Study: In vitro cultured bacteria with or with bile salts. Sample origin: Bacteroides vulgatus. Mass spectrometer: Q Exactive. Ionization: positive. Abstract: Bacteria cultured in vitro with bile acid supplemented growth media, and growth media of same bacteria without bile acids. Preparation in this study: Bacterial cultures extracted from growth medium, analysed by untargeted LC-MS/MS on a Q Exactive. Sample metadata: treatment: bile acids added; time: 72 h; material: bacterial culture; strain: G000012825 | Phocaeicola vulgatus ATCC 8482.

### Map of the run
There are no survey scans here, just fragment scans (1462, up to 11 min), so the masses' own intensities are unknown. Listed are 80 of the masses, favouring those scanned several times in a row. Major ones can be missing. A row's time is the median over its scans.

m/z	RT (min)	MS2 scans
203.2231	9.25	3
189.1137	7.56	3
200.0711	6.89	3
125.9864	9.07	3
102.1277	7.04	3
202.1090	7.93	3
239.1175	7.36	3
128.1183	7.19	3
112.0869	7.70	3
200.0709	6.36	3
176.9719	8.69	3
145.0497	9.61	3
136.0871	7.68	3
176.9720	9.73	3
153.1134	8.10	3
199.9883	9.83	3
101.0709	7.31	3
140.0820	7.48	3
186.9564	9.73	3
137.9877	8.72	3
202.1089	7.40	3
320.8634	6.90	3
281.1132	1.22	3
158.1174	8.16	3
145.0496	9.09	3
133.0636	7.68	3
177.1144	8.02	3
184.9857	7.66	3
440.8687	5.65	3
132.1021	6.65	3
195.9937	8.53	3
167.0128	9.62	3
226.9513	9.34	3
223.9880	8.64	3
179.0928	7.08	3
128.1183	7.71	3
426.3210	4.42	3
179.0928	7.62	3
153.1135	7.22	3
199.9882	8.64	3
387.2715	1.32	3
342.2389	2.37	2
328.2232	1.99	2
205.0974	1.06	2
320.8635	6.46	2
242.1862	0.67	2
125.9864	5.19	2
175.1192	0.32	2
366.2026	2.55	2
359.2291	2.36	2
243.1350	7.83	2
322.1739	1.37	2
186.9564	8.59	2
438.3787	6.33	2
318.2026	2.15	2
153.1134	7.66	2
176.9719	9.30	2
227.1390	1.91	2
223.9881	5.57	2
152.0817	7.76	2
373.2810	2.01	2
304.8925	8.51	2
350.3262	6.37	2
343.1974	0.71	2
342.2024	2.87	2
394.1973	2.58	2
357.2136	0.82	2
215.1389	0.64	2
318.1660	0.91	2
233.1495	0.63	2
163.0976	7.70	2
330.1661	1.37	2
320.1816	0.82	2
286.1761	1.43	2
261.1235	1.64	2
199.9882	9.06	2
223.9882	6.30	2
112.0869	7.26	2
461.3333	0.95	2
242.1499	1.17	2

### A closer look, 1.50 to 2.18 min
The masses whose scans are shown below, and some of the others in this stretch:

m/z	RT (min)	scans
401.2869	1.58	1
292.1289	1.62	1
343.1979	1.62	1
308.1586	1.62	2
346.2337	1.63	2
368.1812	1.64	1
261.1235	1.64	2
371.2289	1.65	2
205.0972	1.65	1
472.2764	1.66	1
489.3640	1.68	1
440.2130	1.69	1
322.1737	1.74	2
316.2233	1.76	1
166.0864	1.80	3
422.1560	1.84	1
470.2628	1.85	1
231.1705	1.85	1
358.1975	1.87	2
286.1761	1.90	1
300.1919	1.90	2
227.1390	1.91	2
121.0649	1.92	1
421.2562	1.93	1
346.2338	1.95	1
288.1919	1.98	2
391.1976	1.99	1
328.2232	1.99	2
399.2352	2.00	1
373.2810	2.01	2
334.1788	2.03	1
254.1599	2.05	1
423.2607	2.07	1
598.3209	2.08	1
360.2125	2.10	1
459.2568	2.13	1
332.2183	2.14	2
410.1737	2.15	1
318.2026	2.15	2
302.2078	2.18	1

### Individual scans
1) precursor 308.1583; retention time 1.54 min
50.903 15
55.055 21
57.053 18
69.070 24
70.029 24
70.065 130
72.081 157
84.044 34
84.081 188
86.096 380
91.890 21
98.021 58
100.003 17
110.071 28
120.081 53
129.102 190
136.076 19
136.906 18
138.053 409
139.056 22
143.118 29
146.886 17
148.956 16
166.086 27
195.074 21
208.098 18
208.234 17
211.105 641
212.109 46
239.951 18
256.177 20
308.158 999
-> Ion C13H23N3NaO4+, likely [M+Na]+ of C13H23N3O4; structure open. (p = 0.93).
Peak formulas, by exact mass: m/z 308.158 precursor; m/z 211.105 C8H16N2NaO3+ (C5H7NO lost); m/z 166.086 C9H12NO2+ (C4H11N2NaO2 lost); m/z 143.118 C7H15N2O+ (C6H8NNaO3 lost); m/z 138.053 C5H9NNaO2+ (C8H14N2O2 lost); m/z 129.102 C6H13N2O+ (C7H10NNaO3 lost); m/z 120.081 C8H10N+ (C5H13N2NaO4 lost); m/z 110.071 C5H8N3+ (C8H15NaO4 lost); m/z 98.021 C2H5NNaO2+; m/z 86.096 C5H12N+; m/z 84.081 C5H10N+; m/z 84.044 C4H6NO+; m/z 72.081 C4H10N+; m/z 70.065 C4H8N+

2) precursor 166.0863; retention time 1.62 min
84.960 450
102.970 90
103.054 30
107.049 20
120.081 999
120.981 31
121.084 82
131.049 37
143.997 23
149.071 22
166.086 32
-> [M+H]+ of C9H11NO2; best candidate, uncertain: Phenylalanine, NC(Cc1ccccc1)C(=O)O. (p = 0.50).
Peak formulas, by exact mass: m/z 166.086 precursor; m/z 120.081 C8H10N+ (CH2O2 lost)
Structure candidates for C9H11NO2 [M+H]+, most likely first: 0.50 Phenylalanine, NC(Cc1ccccc1)C(=O)O; 0.50 something else

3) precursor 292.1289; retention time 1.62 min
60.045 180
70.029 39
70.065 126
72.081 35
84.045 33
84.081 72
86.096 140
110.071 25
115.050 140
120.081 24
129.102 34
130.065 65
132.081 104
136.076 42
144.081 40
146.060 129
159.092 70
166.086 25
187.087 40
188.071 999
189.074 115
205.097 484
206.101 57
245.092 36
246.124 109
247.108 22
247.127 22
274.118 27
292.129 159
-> [M+H]+ of C14H17N3O4; probably NC(CO)C(=O)NC(Cc1c[nH]c2ccccc12)C(=O)O or a near isomer. (p = 0.73). Class: Carboxylic acids and derivatives.
Peak formulas, by exact mass: m/z 292.129 precursor; m/z 246.124 C13H16N3O2+ (CH2O2 lost); m/z 205.097 C11H13N2O2+ (C3H5NO2 lost); m/z 188.071 C11H10NO2+ (C3H8N2O2 lost); m/z 187.087 C11H11N2O+ (C3H7NO3 lost); m/z 159.092 C10H11N2+ (C4H7NO4 lost); m/z 146.060 C9H8NO+ (C5H10N2O3 lost); m/z 144.081 C10H10N+ (C4H8N2O4 lost); m/z 136.076 C8H10NO+ (C6H8N2O3 lost); m/z 132.081 C9H10N+ (C5H8N2O4 lost); m/z 130.065 C9H8N+ (C5H10N2O4 lost); m/z 115.050 C4H7N2O2+ (C10H11NO2 lost); m/z 86.096 C5H12N+; m/z 84.081 C5H10N+; m/z 70.065 C4H8N+; m/z 60.045 C2H6NO+

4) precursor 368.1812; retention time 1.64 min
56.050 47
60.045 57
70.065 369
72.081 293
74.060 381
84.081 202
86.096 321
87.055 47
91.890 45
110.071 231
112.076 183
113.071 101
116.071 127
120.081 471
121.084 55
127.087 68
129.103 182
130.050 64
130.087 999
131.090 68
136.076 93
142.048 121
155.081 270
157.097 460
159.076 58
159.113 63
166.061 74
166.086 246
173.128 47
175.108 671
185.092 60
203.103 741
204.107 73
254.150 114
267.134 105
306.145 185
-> Tentatively Thr-Thr-Phe, CC(O)C(N)C(=O)NC(C(=O)NC(Cc1ccccc1)C(=O)O)C(C)O or a related isomer (C17H25N3O6, [M+H]+). (p = 0.67). Class: Polypeptides.
Peak formulas, by exact mass: m/z 306.145 C15H20N3O4+ (C2H6O2 lost); m/z 267.134 C13H19N2O4+ (C4H7NO2 lost); m/z 254.150 C12H20N3O3+ (C5H6O3 lost); m/z 203.103 C8H15N2O4+ (C9H11NO2 lost); m/z 185.092 C8H13N2O3+ (C9H13NO3 lost); m/z 175.108 C7H15N2O3+ (C10H11NO3 lost); m/z 173.128 C8H17N2O2+ (C9H9NO4 lost); m/z 166.086 C9H12NO2+; m/z 166.061 C7H8N3O2+; m/z 159.113 C7H15N2O2+; m/z 159.076 C6H11N2O3+; m/z 157.097 C7H13N2O2+; m/z 155.081 C7H11N2O2+; m/z 136.076 C8H10NO+; m/z 130.087 C6H12NO2+; m/z 130.050 C5H8NO3+; m/z 129.103 C6H13N2O+; m/z 127.087 C6H11N2O+; m/z 120.081 C8H10N+; m/z 116.071 C5H10NO2+; m/z 113.071 C5H9N2O+; m/z 112.076 C6H10NO+; m/z 110.071 C5H8N3+; m/z 87.055 C3H7N2O+; m/z 86.096 C5H12N+; m/z 84.081 C5H10N+; m/z 74.060 C3H8NO+; m/z 72.081 C4H10N+; m/z 70.065 C4H8N+; m/z 60.045 C2H6NO+; m/z 56.050 C3H6N+

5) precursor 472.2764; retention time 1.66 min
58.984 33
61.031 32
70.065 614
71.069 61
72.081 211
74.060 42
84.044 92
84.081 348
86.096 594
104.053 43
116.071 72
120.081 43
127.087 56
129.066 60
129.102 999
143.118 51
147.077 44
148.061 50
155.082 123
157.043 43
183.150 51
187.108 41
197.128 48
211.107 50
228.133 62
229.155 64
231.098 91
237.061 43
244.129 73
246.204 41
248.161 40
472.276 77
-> Ion formula probably C21H38N5O7+. (p = 0.54).
Peak formulas, by exact mass: m/z 472.276 precursor; m/z 244.129 C10H18N3O4+; m/z 231.098 C9H15N2O5+; m/z 229.155 C11H21N2O3+; m/z 211.107 C10H15N2O3+; m/z 197.128 C10H17N2O2+; m/z 187.108 C8H15N2O3+; m/z 183.150 C10H19N2O+; m/z 155.082 C7H11N2O2+; m/z 148.061 C5H10NO4+; m/z 147.077 C5H11N2O3+; m/z 143.118 C7H15N2O+; m/z 129.102 C6H13N2O+; m/z 129.066 C5H9N2O2+; m/z 127.087 C6H11N2O+; m/z 120.081 C8H10N+; m/z 116.071 C5H10NO2+; m/z 86.096 C5H12N+; m/z 84.081 C5H10N+; m/z 84.044 C4H6NO+; m/z 74.060 C3H8NO+; m/z 72.081 C4H10N+; m/z 70.065 C4H8N+

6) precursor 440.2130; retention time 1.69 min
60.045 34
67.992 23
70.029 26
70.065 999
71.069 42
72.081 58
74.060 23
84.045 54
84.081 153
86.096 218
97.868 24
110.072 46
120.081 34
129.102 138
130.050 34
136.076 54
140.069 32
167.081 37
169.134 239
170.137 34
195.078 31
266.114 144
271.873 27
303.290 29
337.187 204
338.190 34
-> Ion C19H30N5O7+, likely [M+H]+ of C19H29N5O7; structure open. (p = 0.95). Class: Polypeptides.
Peak formulas, by exact mass: m/z 337.187 C16H25N4O4+ (C3H5NO3 lost); m/z 266.114 C12H16N3O4+ (C7H14N2O3 lost); m/z 169.134 C9H17N2O+; m/z 136.076 C8H10NO+; m/z 129.102 C6H13N2O+; m/z 110.072 C5H8N3+; m/z 86.096 C5H12N+; m/z 84.081 C5H10N+; m/z 84.045 C4H6NO+; m/z 72.081 C4H10N+; m/z 70.065 C4H8N+
Structure candidates for C19H29N5O7 [M+H]+, most likely first: 0.22 CC(C)C(NC(=O)C1CCCN1C(=O)CNC(=O)C1CCC(=O)N1)C(=O)NCC(=O)O (in silico); 0.78 something else

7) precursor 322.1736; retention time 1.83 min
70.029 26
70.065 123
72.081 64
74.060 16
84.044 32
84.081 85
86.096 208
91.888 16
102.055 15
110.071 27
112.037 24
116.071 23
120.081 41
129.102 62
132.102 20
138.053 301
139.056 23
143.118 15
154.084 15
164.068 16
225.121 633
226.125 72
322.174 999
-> Ion C14H25N3NaO4+, likely [M+Na]+ of C14H25N3O4; structure open. (p = 0.91).
Peak formulas, by exact mass: m/z 322.174 precursor; m/z 225.121 C9H18N2NaO3+ (C5H7NO lost); m/z 138.053 C5H9NNaO2+ (C9H16N2O2 lost); m/z 129.102 C6H13N2O+ (C8H12NNaO3 lost); m/z 120.081 C8H10N+; m/z 110.071 C5H8N3+; m/z 86.096 C5H12N+; m/z 84.081 C5H10N+; m/z 84.044 C4H6NO+; m/z 72.081 C4H10N+; m/z 70.065 C4H8N+; m/z 70.029 C3H4NO+
Structure candidates for C14H25N3O4 [M+Na]+, most likely first: 0.16 Leu-Ala-Pro, CC(C)CC(N)C(=O)NC(C)C(=O)N1CCCC1C(=O)O; 0.15 Ile-Ala-Pro, CCC(C)C(N)C(=O)NC(C)C(=O)N1CCCC1C(=O)O; 0.69 something else

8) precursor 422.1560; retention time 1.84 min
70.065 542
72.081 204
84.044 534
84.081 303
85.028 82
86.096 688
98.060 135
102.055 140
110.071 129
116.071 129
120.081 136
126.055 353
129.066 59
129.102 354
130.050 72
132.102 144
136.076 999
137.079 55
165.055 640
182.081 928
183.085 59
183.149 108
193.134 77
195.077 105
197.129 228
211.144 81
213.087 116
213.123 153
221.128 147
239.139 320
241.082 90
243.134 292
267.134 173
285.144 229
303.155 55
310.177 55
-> Ion C19H24N3O8+, likely [M+H]+ of C19H23N3O8; structure open. (p = 0.73).
Peak formulas, by exact mass: m/z 285.144 C13H21N2O5+ (C6H3NO3 lost); m/z 267.134 C13H19N2O4+ (C6H5NO4 lost); m/z 243.134 C11H19N2O4+ (C8H5NO4 lost); m/z 241.082 C10H13N2O5+ (C9H11NO3 lost); m/z 239.139 C12H19N2O3+ (C7H5NO5 lost); m/z 221.128 C12H17N2O2+; m/z 213.123 C10H17N2O3+; m/z 213.087 C9H13N2O4+; m/z 211.144 C11H19N2O2+; m/z 197.129 C10H17N2O2+; m/z 195.077 C9H11N2O3+; m/z 193.134 C11H17N2O+; m/z 183.149 C10H19N2O+; m/z 182.081 C9H12NO3+; m/z 165.055 C9H9O3+; m/z 136.076 C8H10NO+; m/z 132.102 C6H14NO2+; m/z 130.050 C5H8NO3+; m/z 129.102 C6H13N2O+; m/z 129.066 C5H9N2O2+; m/z 126.055 C6H8NO2+; m/z 120.081 C8H10N+; m/z 116.071 C5H10NO2+; m/z 110.071 C5H8N3+; m/z 102.055 C4H8NO2+; m/z 98.060 C5H8NO+; m/z 86.096 C5H12N+; m/z 85.028 C4H5O2+; m/z 84.081 C5H10N+; m/z 84.044 C4H6NO+; m/z 72.081 C4H10N+; m/z 70.065 C4H8N+

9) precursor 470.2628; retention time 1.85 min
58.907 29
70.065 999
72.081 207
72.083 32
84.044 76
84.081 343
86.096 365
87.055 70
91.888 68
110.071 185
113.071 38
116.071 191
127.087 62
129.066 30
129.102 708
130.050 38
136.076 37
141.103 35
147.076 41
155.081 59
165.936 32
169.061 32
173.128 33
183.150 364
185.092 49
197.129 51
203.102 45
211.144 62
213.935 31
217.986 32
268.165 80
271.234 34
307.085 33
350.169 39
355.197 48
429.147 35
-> Ion C21H36N5O7+, likely [M+H]+ of C21H35N5O7; structure open. (p = 0.81).
Peak formulas, by exact mass: m/z 355.197 C16H27N4O5+ (C5H9NO2 lost); m/z 268.165 C13H22N3O3+; m/z 211.144 C11H19N2O2+; m/z 203.102 C8H15N2O4+; m/z 197.129 C10H17N2O2+; m/z 185.092 C8H13N2O3+; m/z 183.150 C10H19N2O+; m/z 155.081 C7H11N2O2+; m/z 147.076 C5H11N2O3+; m/z 129.102 C6H13N2O+; m/z 127.087 C6H11N2O+; m/z 116.071 C5H10NO2+; m/z 110.071 C5H8N3+; m/z 87.055 C3H7N2O+; m/z 86.096 C5H12N+; m/z 84.081 C5H10N+; m/z 84.044 C4H6NO+; m/z 72.081 C4H10N+; m/z 70.065 C4H8N+

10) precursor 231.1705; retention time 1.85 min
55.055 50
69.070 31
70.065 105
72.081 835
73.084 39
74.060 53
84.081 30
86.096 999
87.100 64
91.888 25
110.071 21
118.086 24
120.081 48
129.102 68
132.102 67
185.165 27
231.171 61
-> [M+H]+ of C11H22N2O3. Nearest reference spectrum ValylIsoleucine, CCC(C)C(NC(=O)C(N)C(C)C)C(=O)O; the fit is partial, so an isomer is as likely. The isomer Leucylvaline (CC(C)CC(N)C(=O)NC(C(=O)O)C(C)C) fits about as well. Compound class: Organic acids and derivatives / Carboxylic acids and derivatives.
Peak formulas, by exact mass: m/z 231.171 precursor; m/z 185.165 C10H21N2O+ (CH2O2 lost); m/z 132.102 C6H14NO2+ (C5H9NO lost); m/z 129.102 C6H13N2O+ (C5H10O2 lost); m/z 86.096 C5H12N+ (C6H11NO3 lost); m/z 84.081 C5H10N+ (C6H13NO3 lost); m/z 74.060 C3H8NO+ (C8H15NO2 lost); m/z 72.081 C4H10N+ (C7H13NO3 lost); m/z 70.065 C4H8N+ (C7H15NO3 lost); m/z 55.055 C4H7+ (C7H16N2O3 lost)

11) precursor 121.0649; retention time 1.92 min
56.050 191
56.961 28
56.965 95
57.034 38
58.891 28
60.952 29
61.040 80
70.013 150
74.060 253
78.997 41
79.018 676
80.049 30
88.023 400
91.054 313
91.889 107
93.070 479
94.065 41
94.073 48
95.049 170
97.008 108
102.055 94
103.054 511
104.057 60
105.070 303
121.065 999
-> Ion formula C8H9O+; adduct and structure open. (p = 1.00).
Peak formulas, by exact mass: m/z 121.065 precursor; m/z 103.054 C8H7+ (H2O lost); m/z 95.049 C6H7O+ (C2H2 lost); m/z 93.070 C7H9+ (CO lost); m/z 91.054 C7H7+ (CH2O lost); m/z 79.018 C5H3O+ (C3H6 lost); m/z 57.034 C3H5O+ (C5H4 lost)

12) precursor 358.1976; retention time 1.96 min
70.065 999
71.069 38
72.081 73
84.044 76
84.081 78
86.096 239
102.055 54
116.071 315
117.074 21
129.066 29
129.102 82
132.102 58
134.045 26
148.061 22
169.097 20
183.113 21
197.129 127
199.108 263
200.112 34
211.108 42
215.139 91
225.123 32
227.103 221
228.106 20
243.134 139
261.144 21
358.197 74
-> Ion C16H28N3O6+, likely [M+H]+ of C16H27N3O6; structure open. (p = 0.99). Class: Carboxylic acids and derivatives.
Peak formulas, by exact mass: m/z 358.197 precursor; m/z 243.134 C11H19N2O4+ (C5H9NO2 lost); m/z 227.103 C10H15N2O4+ (C6H13NO2 lost); m/z 215.139 C10H19N2O3+ (C6H9NO3 lost); m/z 211.108 C10H15N2O3+ (C6H13NO3 lost); m/z 199.108 C9H15N2O3+ (C7H13NO3 lost); m/z 197.129 C10H17N2O2+ (C6H11NO4 lost); m/z 132.102 C6H14NO2+; m/z 129.102 C6H13N2O+; m/z 116.071 C5H10NO2+; m/z 102.055 C4H8NO2+; m/z 86.096 C5H12N+; m/z 84.081 C5H10N+; m/z 84.044 C4H6NO+; m/z 72.081 C4H10N+; m/z 70.065 C4H8N+
Structure candidates for C16H27N3O6 [M+H]+, most likely first: 0.09 Glu-Leu-Pro, CC(C)CC(NC(=O)C(N)CCC(=O)O)C(=O)N1CCCC1C(=O)O; 0.05 Ile-Glu-Pro, CCC(C)C(N)C(=O)NC(CCC(=O)O)C(=O)N1CCCC1C(=O)O; 0.04 Leu-Glu-Pro, CC(C)CC(N)C(=O)NC(CCC(=O)O)C(=O)N1CCCC1C(=O)O; 0.03 Glu-Ile-Pro, CCC(C)C(NC(=O)C(N)CCC(=O)O)C(=O)N1CCCC1C(=O)O; 0.79 something else

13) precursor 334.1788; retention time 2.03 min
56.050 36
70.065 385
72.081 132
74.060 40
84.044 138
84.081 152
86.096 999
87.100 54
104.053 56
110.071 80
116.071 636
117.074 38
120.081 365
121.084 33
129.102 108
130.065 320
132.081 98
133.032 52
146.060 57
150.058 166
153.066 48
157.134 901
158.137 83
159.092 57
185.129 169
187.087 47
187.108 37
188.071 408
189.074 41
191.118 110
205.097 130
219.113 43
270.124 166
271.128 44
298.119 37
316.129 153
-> Ion C14H28N3O4S+, likely [M+H]+ of C14H27N3O4S; structure open. (p = 0.98).
Peak formulas, by exact mass: m/z 219.113 C12H15N2O2+; m/z 205.097 C11H13N2O2+; m/z 191.118 C11H15N2O+; m/z 187.087 C11H11N2O+; m/z 185.129 C9H17N2O2+ (C5H11NO2S lost); m/z 159.092 C10H11N2+; m/z 157.134 C8H17N2O+ (C6H11NO3S lost); m/z 153.066 C7H9N2O2+; m/z 150.058 C5H12NO2S+ (C9H16N2O2 lost); m/z 146.060 C9H8NO+; m/z 133.032 C5H9O2S+; m/z 132.081 C9H10N+; m/z 130.065 C9H8N+; m/z 129.102 C6H13N2O+; m/z 120.081 C8H10N+; m/z 116.071 C5H10NO2+; m/z 110.071 C5H8N3+; m/z 104.053 C4H10NS+; m/z 86.096 C5H12N+; m/z 84.081 C5H10N+; m/z 84.044 C4H6NO+; m/z 74.060 C3H8NO+; m/z 72.081 C4H10N+; m/z 70.065 C4H8N+

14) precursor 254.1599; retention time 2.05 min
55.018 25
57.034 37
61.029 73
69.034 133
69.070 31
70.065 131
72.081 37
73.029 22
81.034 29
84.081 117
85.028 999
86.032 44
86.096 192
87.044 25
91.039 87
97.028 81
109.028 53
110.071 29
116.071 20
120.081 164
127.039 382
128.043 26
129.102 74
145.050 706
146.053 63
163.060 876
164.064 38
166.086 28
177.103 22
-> Ion C10H24NO6+, likely [M+NH4]+ of C10H20O6; structure open. (p = 0.99).
Peak formulas, by exact mass: m/z 127.039 C6H7O3+; m/z 109.028 C6H5O2+; m/z 97.028 C5H5O2+; m/z 91.039 C3H7O3+ (C7H17NO3 lost); m/z 85.028 C4H5O2+; m/z 69.034 C4H5O+; m/z 61.029 C2H5O2+ (C8H19NO4 lost)
Structure candidates for C10H20O6 [M+NH4]+, most likely first: 0.11 n-butyl-beta-d-fructopyranoside, CCCCOC1(CO)OCC(O)C(O)C1O; 0.07 Butyl-a-glucopyranoside, CCCCOC1OC(CO)C(O)C(O)C1O; 0.82 something else

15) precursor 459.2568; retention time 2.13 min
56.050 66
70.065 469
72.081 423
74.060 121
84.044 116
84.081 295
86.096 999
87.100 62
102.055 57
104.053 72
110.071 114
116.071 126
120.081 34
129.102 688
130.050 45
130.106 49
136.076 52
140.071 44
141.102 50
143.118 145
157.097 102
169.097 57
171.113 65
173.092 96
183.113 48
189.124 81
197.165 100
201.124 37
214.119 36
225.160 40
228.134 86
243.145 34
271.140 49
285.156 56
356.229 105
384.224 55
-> By mass alone: 173.092 C7H13N2O3+, 171.113 C8H15N2O2+, 169.097 C8H13N2O2+, 157.097 C7H13N2O2+, 143.118 C7H15N2O+, 141.102 C7H13N2O+, 136.076 C8H10NO+, 129.102 C6H13N2O+, 116.071 C5H10NO2+, 110.071 C5H8N3+, 102.055 C4H8NO2+, 86.096 C5H12N+, 84.081 C5H10N+, 84.044 C4H6NO+, 74.060 C3H8NO+, 72.081 C4H10N+, 70.065 C4H8N+, 56.050 C3H6N+. Commonly read as 86.096 (leucine or isoleucine immonium), 84.081 (lysine or pipecolate immonium), 70.065 (proline immonium), though other structures fit. Tentative formulas, best first: C19H35N6O7+ 0.14. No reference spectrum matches.

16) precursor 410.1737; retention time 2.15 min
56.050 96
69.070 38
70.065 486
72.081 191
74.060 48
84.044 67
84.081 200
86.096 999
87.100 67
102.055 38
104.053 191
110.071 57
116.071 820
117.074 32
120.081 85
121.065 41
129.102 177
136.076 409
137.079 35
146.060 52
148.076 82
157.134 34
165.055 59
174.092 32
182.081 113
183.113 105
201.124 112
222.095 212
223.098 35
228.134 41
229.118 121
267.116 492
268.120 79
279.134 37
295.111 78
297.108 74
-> By mass alone: 136.076 C8H10NO+, 129.102 C6H13N2O+, 120.081 C8H10N+, 116.071 C5H10NO2+, 110.071 C5H8N3+, 86.096 C5H12N+, 84.081 C5H10N+, 84.044 C4H6NO+, 72.081 C4H10N+, 70.065 C4H8N+, 56.050 C3H6N+. Commonly read as 136.076 (tyrosine immonium), 86.096 (leucine or isoleucine immonium), 84.081 (lysine or pipecolate immonium), though other structures fit. Tentative formulas, best first: C19H28N3O5S+ 0.21. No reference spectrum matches.

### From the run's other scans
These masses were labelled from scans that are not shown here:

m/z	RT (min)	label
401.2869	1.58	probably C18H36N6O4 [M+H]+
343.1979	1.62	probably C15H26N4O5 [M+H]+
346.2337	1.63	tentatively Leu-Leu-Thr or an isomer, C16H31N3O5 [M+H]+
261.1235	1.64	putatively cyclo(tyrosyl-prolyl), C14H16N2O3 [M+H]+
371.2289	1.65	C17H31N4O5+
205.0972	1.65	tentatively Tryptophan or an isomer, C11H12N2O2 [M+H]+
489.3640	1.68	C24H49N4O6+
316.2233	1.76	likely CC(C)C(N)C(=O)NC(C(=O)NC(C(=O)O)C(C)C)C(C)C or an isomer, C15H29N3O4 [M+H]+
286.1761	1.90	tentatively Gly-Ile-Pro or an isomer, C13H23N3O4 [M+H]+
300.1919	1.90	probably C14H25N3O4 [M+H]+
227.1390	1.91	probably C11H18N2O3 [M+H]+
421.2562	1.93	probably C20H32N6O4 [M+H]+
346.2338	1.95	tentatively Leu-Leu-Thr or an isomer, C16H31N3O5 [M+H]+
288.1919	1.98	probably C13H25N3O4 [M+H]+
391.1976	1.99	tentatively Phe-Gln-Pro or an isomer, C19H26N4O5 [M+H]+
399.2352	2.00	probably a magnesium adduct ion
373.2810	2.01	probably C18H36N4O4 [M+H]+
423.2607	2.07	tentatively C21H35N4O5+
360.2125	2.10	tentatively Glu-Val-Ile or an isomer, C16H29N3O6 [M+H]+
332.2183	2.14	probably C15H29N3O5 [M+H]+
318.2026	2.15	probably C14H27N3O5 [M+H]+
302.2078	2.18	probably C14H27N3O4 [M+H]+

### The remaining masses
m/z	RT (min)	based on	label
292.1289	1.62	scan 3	likely NC(CO)C(=O)NC(Cc1c[nH]c2ccccc12)C(=O)O or an isomer, C14H17N3O4 [M+H]+
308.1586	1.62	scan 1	probably C13H23N3O4 [M+Na]+
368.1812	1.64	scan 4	tentatively Thr-Thr-Phe or an isomer, C17H25N3O6 [M+H]+
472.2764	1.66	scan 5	tentatively C21H38N5O7+
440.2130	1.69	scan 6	probably C19H29N5O7 [M+H]+
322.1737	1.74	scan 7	probably C14H25N3O4 [M+Na]+
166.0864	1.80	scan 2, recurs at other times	tentatively Phenylalanine, C9H11NO2 [M+H]+ (perhaps background, or a peak's tail)
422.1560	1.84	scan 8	probably C19H23N3O8 [M+H]+
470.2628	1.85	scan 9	probably C21H35N5O7 [M+H]+
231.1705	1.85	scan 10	tentatively ValylIsoleucine or an isomer, C11H22N2O3 [M+H]+
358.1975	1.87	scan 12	probably C16H27N3O6 [M+H]+
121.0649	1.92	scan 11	C8H9O+
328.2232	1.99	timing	probably [M+H-H2O]+ of the molecule that gives 346.2338 (tentatively Leu-Leu-Thr or an isomer)
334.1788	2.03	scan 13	probably C14H27N3O4S [M+H]+
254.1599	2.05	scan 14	probably C10H20O6 [M+NH4]+
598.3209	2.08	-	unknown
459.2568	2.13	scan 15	unknown
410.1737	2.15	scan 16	unknown

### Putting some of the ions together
- At 1.95 min, 2 masses probably come from one molecule, tentatively Leu-Leu-Thr or an isomer (C16H31N3O5): 346.2338 [M+H]+ and 328.2232 [M+H-H2O]+.